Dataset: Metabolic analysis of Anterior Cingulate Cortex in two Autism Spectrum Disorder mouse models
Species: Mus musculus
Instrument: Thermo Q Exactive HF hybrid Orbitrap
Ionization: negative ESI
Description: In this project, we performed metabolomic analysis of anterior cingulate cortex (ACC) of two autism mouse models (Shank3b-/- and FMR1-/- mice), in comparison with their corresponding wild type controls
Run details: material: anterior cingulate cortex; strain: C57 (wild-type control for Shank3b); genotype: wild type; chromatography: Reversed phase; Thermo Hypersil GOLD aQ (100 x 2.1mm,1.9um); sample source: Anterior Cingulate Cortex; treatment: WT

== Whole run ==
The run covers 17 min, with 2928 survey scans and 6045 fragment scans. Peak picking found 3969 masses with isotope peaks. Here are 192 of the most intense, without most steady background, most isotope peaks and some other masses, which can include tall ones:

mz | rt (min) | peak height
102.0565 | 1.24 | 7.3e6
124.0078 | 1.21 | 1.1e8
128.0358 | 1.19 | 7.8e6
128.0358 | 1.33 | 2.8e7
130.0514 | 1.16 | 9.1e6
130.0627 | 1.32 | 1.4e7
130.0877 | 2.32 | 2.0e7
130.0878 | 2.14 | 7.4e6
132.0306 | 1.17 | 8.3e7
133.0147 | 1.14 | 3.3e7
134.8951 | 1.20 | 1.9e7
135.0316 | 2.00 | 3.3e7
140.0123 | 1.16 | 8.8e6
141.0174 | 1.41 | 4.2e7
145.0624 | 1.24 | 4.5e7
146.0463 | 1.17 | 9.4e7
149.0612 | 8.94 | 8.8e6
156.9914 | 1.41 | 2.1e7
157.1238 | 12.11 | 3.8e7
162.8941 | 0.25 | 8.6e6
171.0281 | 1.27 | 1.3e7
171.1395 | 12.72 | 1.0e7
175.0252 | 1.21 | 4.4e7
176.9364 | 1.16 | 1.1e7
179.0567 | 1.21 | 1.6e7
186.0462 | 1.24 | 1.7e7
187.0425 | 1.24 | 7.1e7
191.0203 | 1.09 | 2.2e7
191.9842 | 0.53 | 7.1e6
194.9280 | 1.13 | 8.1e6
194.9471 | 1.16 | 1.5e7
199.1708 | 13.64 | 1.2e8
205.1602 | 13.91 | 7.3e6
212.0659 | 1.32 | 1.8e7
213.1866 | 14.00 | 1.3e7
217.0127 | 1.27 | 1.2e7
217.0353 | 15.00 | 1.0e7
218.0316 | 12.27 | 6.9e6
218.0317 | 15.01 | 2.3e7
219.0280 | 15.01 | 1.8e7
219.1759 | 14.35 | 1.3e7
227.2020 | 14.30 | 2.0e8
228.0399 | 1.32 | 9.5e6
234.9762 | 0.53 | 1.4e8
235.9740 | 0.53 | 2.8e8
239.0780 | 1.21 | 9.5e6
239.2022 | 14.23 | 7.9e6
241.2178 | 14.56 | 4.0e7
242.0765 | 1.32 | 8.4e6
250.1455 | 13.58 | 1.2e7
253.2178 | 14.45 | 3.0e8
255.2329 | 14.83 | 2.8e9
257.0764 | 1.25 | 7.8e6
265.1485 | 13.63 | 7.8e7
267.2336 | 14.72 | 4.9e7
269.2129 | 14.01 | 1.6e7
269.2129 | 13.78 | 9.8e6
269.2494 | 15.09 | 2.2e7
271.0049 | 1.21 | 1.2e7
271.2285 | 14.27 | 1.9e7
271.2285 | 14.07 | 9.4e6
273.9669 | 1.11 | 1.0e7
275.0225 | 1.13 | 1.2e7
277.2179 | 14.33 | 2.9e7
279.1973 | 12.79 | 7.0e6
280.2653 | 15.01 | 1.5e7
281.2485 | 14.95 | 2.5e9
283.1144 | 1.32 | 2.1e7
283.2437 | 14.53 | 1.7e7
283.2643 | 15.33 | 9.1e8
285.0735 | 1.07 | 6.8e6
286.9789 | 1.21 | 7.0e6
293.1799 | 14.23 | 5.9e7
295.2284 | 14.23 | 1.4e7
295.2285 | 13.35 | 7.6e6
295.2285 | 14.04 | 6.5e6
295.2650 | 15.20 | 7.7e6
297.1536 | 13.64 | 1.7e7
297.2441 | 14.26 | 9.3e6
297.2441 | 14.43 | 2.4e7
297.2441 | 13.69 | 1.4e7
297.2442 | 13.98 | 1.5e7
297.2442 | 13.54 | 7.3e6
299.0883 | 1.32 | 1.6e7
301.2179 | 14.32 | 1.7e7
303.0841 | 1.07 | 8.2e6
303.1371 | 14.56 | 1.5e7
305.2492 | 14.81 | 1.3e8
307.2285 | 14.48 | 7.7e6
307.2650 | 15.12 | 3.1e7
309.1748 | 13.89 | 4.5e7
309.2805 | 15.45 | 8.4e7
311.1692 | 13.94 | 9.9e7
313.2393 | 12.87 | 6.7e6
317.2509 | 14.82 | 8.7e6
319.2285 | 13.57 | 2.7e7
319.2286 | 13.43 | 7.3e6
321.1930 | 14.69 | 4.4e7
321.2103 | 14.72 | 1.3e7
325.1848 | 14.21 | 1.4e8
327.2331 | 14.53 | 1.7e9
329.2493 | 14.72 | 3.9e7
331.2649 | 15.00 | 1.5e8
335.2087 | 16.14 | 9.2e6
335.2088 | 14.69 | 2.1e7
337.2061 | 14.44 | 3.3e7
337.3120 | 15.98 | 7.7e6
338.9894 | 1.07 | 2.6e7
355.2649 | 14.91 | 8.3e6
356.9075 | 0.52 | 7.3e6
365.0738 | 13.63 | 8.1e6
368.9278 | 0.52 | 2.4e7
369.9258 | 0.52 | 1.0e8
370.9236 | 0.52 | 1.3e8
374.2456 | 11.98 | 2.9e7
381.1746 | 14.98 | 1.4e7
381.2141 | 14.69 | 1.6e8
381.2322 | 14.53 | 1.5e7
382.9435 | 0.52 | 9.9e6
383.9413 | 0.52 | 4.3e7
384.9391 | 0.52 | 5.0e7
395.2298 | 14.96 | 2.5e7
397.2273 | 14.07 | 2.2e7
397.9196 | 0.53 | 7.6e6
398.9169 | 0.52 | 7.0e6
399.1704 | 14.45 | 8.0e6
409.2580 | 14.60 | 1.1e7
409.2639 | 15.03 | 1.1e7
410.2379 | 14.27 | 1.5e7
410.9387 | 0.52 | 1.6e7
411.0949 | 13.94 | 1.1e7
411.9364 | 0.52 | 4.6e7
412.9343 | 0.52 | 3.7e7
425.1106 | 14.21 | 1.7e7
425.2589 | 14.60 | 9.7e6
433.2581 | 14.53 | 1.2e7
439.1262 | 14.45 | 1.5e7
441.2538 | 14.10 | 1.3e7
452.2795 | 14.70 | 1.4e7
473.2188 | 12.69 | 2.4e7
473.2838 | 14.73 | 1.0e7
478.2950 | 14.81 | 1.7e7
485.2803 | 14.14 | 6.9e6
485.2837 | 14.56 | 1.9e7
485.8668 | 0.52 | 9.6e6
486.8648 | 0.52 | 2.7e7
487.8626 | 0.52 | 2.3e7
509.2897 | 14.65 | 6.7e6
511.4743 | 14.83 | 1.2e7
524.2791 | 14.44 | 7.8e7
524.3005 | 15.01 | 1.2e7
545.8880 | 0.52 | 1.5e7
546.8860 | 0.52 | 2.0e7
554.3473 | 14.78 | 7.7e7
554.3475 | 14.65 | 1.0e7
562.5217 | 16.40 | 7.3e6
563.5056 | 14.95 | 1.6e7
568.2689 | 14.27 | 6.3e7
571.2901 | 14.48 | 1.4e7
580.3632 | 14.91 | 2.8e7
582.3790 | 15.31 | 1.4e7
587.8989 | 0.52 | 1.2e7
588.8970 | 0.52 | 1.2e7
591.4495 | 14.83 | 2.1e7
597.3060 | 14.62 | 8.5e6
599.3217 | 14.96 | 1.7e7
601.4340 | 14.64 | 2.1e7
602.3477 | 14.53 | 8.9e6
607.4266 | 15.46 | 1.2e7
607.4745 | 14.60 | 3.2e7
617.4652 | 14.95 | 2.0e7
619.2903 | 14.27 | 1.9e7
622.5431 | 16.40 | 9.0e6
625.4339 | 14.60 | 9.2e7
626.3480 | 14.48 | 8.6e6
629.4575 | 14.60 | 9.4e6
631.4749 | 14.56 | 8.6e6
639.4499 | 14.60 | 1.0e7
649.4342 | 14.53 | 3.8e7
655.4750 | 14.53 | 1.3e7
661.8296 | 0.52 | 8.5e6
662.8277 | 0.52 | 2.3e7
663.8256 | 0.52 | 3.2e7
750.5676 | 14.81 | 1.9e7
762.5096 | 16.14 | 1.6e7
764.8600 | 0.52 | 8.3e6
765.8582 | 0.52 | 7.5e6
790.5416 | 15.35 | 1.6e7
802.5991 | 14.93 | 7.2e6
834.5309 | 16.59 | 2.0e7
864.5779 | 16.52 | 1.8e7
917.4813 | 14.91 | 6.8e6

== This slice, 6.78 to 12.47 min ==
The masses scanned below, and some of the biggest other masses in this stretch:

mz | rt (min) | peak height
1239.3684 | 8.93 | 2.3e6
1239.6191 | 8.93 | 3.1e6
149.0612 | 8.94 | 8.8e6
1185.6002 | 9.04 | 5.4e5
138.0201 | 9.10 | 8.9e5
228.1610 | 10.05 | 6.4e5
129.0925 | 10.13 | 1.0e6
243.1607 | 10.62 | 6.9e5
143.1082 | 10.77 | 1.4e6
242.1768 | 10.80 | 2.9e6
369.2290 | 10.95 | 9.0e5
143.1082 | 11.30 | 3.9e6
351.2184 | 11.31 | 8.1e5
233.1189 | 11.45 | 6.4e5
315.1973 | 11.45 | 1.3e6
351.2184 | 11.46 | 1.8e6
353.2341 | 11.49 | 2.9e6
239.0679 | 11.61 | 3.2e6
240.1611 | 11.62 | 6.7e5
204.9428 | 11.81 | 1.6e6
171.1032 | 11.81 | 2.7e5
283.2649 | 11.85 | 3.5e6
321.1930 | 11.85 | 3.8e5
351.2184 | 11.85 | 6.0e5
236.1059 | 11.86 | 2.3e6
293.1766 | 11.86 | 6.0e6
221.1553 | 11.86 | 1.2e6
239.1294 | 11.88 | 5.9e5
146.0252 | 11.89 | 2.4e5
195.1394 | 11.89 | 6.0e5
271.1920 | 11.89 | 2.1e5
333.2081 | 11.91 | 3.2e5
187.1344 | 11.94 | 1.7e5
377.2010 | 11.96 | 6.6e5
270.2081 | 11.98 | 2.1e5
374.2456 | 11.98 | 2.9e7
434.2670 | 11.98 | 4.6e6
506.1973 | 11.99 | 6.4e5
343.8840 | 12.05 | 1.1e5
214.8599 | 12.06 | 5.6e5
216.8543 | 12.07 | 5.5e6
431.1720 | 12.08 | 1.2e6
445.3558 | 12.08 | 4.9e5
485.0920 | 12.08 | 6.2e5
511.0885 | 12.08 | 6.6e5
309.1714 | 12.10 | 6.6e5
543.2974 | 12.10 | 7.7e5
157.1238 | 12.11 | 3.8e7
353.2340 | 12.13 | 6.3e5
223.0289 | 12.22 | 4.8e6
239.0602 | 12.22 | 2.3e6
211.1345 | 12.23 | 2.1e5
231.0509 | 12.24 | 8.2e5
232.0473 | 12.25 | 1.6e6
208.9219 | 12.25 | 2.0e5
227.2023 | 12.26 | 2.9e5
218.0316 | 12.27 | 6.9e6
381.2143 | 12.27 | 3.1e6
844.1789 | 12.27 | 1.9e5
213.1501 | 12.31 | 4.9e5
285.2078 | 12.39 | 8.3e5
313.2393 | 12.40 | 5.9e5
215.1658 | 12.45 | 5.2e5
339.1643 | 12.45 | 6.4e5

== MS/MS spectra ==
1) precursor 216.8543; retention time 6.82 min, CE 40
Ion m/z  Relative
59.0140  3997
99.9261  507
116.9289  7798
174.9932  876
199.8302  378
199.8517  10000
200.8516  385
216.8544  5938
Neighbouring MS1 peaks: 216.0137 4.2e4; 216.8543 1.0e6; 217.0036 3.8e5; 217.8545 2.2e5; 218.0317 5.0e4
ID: Likely inorganic or metal-containing ion.

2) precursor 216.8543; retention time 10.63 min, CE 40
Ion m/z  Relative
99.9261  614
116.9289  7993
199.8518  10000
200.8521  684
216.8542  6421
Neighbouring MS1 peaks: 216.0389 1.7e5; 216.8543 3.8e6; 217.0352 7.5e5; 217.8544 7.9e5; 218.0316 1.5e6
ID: Likely inorganic or metal-containing ion.

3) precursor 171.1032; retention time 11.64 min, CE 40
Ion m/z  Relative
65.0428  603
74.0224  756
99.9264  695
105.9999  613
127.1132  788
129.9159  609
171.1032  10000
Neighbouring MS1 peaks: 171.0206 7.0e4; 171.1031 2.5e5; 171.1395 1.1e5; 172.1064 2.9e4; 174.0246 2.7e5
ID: Ion formula probably C9H15O3-.

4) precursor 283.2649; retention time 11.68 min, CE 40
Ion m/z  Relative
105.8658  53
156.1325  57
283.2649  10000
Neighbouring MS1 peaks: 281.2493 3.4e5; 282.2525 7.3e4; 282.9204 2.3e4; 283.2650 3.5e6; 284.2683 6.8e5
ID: Ion formula probably C18H35O2-. This scan alone may not settle the call.

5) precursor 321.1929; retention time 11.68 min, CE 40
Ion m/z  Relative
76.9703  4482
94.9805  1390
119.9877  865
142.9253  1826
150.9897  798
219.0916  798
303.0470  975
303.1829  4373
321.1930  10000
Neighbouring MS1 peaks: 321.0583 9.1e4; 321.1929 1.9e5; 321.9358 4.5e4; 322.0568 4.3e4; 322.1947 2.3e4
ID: Ion formula probably C15H29O7-. This ion alone may not settle the call.

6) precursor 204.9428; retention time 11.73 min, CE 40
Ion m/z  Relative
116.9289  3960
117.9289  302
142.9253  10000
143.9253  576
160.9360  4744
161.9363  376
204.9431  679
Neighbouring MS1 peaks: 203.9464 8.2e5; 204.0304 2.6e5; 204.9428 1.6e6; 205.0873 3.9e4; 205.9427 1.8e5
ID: Likely inorganic or metal-containing ion.

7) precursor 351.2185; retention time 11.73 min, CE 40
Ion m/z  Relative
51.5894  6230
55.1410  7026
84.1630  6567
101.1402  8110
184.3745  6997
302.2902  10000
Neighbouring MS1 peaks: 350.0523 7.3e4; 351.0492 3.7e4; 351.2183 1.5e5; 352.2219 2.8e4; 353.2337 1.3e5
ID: Ion formula probably C20H31O5-. This scan alone may not settle the call. Some main peaks are unassigned, so the spectrum may be mixed.

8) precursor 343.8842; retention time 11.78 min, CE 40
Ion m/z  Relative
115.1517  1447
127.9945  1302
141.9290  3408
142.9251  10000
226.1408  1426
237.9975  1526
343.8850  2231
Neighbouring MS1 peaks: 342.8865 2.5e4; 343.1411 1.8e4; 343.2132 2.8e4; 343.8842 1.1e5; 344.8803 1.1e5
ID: Likely inorganic or metal-containing ion. This scan alone may not settle the call.

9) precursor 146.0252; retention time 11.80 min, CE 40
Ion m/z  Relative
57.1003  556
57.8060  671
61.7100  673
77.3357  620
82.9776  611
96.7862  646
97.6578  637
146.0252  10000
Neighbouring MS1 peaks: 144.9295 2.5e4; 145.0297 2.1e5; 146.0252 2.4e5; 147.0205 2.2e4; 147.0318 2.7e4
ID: Ion formula probably C8H4NO2-. This scan alone may not settle the call.

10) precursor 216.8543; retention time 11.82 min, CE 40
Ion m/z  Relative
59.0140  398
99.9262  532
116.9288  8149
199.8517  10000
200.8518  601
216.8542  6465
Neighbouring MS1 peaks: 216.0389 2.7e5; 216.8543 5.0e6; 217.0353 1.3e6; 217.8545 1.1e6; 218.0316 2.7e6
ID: Likely inorganic or metal-containing ion.

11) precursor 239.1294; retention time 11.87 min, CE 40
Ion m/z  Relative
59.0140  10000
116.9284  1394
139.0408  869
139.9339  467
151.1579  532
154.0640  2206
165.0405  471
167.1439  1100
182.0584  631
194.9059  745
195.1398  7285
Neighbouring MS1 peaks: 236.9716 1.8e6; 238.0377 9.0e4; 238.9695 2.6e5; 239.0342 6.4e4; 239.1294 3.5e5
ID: The ion is C13H19O4-.
Peak formulas, by exact mass:
- 59.0140: C2H3O2-
- 139.0408: C7H7O3-
- 154.0640: C8H10O3-•
- 167.1439: C11H19O- (loss of C2O3)
- 195.1398: C12H19O2- (loss of CO2)

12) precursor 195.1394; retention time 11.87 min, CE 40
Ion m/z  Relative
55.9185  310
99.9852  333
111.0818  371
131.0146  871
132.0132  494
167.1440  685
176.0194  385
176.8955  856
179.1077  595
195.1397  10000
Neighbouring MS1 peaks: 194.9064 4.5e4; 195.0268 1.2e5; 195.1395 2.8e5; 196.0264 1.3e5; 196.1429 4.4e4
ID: Ion formula probably C12H19O2-.

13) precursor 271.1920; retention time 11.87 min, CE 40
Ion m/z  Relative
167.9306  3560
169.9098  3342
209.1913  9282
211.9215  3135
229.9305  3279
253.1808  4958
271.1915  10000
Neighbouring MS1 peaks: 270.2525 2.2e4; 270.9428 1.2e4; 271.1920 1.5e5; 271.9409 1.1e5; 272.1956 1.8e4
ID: Tentatively the lipid FA 15:1;O2 (C15H28O4, [M-H]-).
Peak formulas, by exact mass:
- 209.1913: C14H25O- (loss of CH2O3)
- 253.1808: C15H25O3- (loss of H2O)
- 271.1915: C15H27O4- precursor

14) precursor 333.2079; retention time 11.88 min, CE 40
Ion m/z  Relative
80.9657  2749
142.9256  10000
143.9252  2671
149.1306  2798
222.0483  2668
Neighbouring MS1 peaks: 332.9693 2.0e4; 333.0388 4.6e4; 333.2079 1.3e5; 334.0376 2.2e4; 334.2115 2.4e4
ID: Ion formula probably C20H29O4-. Some main peaks are unassigned, so the spectrum may be mixed.

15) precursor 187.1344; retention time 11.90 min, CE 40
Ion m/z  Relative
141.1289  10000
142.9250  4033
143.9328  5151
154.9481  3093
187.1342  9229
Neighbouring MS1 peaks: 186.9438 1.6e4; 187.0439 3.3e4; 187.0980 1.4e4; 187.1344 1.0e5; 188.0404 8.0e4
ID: The ion is C10H19O3-.

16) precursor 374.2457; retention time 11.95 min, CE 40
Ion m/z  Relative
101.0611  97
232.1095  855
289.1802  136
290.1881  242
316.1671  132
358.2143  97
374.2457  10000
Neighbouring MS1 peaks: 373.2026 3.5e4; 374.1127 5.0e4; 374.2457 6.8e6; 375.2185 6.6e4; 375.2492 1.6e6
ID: The ion is C21H32N3O3-. Likely class: Benzene and substituted derivatives.
Peak formulas, by exact mass:
- 101.0611: C5H9O2-
- 232.1095: C12H14N3O2-
- 289.1802: C16H23N3O2-•
- 290.1881: C16H24N3O2- (loss of C5H8O)
- 316.1671: C17H22N3O3- (loss of C4H10)
- 358.2143: C20H28N3O3- (loss of CH4)
- 374.2457: C21H32N3O3- precursor

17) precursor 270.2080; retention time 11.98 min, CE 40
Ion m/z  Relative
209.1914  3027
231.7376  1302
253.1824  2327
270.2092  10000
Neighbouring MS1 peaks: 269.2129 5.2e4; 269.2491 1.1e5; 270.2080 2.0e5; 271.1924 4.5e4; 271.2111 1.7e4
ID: The ion is C15H28NO3-.
Peak formulas, by exact mass:
- 209.1914: C14H25O- (loss of CH3NO2)
- 253.1824: C15H25O3- (loss of NH3)
- 270.2092: C15H28NO3- precursor

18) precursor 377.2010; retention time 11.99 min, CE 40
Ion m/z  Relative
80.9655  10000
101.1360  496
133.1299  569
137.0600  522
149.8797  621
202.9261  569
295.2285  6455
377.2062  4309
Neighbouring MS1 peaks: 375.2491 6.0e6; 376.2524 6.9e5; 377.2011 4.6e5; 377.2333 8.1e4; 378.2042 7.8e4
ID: The ion is C18H33O6S-.
Peak formulas, by exact mass:
- 80.9655: HO3S-
- 295.2285: C18H31O3- (loss of H2O3S)

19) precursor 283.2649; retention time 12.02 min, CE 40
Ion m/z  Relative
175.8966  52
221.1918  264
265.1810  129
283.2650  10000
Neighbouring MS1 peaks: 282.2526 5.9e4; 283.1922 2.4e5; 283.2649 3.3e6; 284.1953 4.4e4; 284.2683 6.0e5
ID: The ion is C18H35O2-.
Structure candidates for C18H36O2 [M-H]-, most likely first:
- stearic acid, CCCCCCCCCCCCCCCCCC(=O)O: 0.47
- other: 0.53
Peak formulas, by exact mass:
- 221.1918: C15H25O-
- 283.2650: C18H35O2- precursor

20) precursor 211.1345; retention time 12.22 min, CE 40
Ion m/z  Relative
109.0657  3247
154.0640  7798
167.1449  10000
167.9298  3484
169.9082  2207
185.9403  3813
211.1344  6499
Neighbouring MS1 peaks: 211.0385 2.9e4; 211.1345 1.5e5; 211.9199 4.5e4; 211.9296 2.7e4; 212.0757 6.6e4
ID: C12H19O3-; most likely C12H20O3 as [M-H]-. No structure assigned.
Structure candidates for C12H20O3 [M-H]-, most likely first:
- 3,3-dibutyloxolane-2,5-dione, CCCCC1(CCCC)CC(=O)OC1=O: 0.09
- 3,4-ditert-butyloxolane-2,5-dione, CC(C)(C)C1C(=O)OC(=O)C1C(C)(C)C: 0.06
- 3,3-bis(2-methylpropyl)oxolane-2,5-dione, CC(C)CC1(CC(C)C)CC(=O)OC1=O: 0.05
- other: 0.80
Peak formulas, by exact mass:
- 109.0657: C7H9O-
- 154.0640: C8H10O3-•
- 167.1449: C11H19O- (loss of CO2)
- 211.1344: C12H19O3- precursor

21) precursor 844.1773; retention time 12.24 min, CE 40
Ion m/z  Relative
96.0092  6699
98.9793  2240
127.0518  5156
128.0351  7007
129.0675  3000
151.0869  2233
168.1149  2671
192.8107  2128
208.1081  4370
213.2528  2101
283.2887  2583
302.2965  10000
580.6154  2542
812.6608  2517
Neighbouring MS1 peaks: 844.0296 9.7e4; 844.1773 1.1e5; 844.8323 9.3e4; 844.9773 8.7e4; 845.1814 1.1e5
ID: Not annotated. The spectrum may be mixed.

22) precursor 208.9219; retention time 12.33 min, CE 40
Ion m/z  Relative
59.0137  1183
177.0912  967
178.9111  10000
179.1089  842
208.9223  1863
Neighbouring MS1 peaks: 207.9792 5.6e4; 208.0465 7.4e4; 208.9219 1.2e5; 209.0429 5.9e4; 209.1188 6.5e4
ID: Likely inorganic or metal-containing ion. This scan alone may not settle the call. The spectrum may be mixed.

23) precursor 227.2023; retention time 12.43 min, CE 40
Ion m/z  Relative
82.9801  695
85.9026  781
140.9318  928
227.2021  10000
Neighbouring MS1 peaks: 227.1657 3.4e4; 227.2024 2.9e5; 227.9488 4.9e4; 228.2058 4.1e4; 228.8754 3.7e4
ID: The ion is C14H27O2-.

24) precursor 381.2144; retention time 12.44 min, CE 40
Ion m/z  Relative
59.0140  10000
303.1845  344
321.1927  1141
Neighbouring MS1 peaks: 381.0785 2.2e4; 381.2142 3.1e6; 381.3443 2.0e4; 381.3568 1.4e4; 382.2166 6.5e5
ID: Ranked ion formulas (unconfirmed): C17H33O9- 0.66. Under C17H33O9-: fragment formulas: 321.1927 C15H29O7-, 59.0140 C2H3O2-. Neutral losses: C2H4O2 to 321.1927.

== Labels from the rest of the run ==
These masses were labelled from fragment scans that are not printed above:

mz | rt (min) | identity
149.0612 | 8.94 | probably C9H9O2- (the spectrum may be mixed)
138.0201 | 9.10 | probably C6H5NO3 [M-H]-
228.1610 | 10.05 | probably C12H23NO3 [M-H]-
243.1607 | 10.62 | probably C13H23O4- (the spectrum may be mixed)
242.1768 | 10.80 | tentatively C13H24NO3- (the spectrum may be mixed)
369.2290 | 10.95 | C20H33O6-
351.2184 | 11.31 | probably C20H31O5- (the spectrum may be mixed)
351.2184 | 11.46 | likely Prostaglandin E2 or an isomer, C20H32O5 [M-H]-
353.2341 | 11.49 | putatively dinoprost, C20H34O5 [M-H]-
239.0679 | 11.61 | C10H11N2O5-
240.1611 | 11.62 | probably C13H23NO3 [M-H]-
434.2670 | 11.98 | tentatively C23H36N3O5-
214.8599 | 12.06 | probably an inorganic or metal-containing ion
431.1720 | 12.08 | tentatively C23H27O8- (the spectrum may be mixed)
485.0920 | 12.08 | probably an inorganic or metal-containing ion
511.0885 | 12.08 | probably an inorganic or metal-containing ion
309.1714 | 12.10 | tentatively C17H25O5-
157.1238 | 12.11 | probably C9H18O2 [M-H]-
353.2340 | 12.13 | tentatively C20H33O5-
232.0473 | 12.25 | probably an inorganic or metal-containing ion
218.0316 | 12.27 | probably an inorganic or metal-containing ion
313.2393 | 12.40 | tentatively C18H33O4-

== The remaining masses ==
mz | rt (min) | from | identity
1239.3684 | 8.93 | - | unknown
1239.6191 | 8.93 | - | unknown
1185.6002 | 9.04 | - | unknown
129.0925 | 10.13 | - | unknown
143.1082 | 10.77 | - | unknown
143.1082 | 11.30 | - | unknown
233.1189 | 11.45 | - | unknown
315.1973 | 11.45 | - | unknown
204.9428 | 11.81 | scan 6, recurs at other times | probably an inorganic or metal-containing ion (perhaps background, or a peak's tail)
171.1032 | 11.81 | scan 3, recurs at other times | tentatively C9H15O3- (perhaps background, or a peak's tail)
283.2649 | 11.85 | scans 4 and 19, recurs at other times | tentatively C18H35O2- (perhaps background, or a peak's tail)
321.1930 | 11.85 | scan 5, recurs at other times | tentatively C15H29O7- (perhaps background, or a peak's tail)
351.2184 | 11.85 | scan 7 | tentatively C20H31O5- (the spectrum may be mixed)
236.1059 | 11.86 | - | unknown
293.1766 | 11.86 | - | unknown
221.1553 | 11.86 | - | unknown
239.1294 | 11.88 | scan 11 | C13H19O4-
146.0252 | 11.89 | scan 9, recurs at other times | tentatively C8H4NO2- (perhaps background, or a peak's tail)
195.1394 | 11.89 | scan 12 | tentatively C12H19O2-
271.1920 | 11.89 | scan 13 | tentatively FA 15:1;O2, C15H28O4 [M-H]-
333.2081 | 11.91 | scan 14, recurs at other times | tentatively C20H29O4- (the spectrum may be mixed) (perhaps background, or a peak's tail)
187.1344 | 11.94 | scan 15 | probably C10H19O3-
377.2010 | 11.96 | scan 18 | C18H33O6S-
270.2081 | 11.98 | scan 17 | C15H28NO3-
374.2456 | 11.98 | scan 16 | C21H32N3O3-
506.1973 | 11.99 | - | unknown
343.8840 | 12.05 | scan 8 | probably an inorganic or metal-containing ion
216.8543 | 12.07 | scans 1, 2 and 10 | probably an inorganic or metal-containing ion
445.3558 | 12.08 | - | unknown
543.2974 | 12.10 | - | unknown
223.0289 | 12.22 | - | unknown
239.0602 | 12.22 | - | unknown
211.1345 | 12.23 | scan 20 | probably C12H20O3 [M-H]-
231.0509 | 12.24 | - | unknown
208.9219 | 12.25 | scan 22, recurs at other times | probably an inorganic or metal-containing ion (perhaps background, or a peak's tail)
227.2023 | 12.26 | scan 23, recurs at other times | probably C14H27O2- (perhaps background, or a peak's tail)
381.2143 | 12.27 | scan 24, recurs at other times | unknown (perhaps background, or a peak's tail)
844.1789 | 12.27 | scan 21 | unknown
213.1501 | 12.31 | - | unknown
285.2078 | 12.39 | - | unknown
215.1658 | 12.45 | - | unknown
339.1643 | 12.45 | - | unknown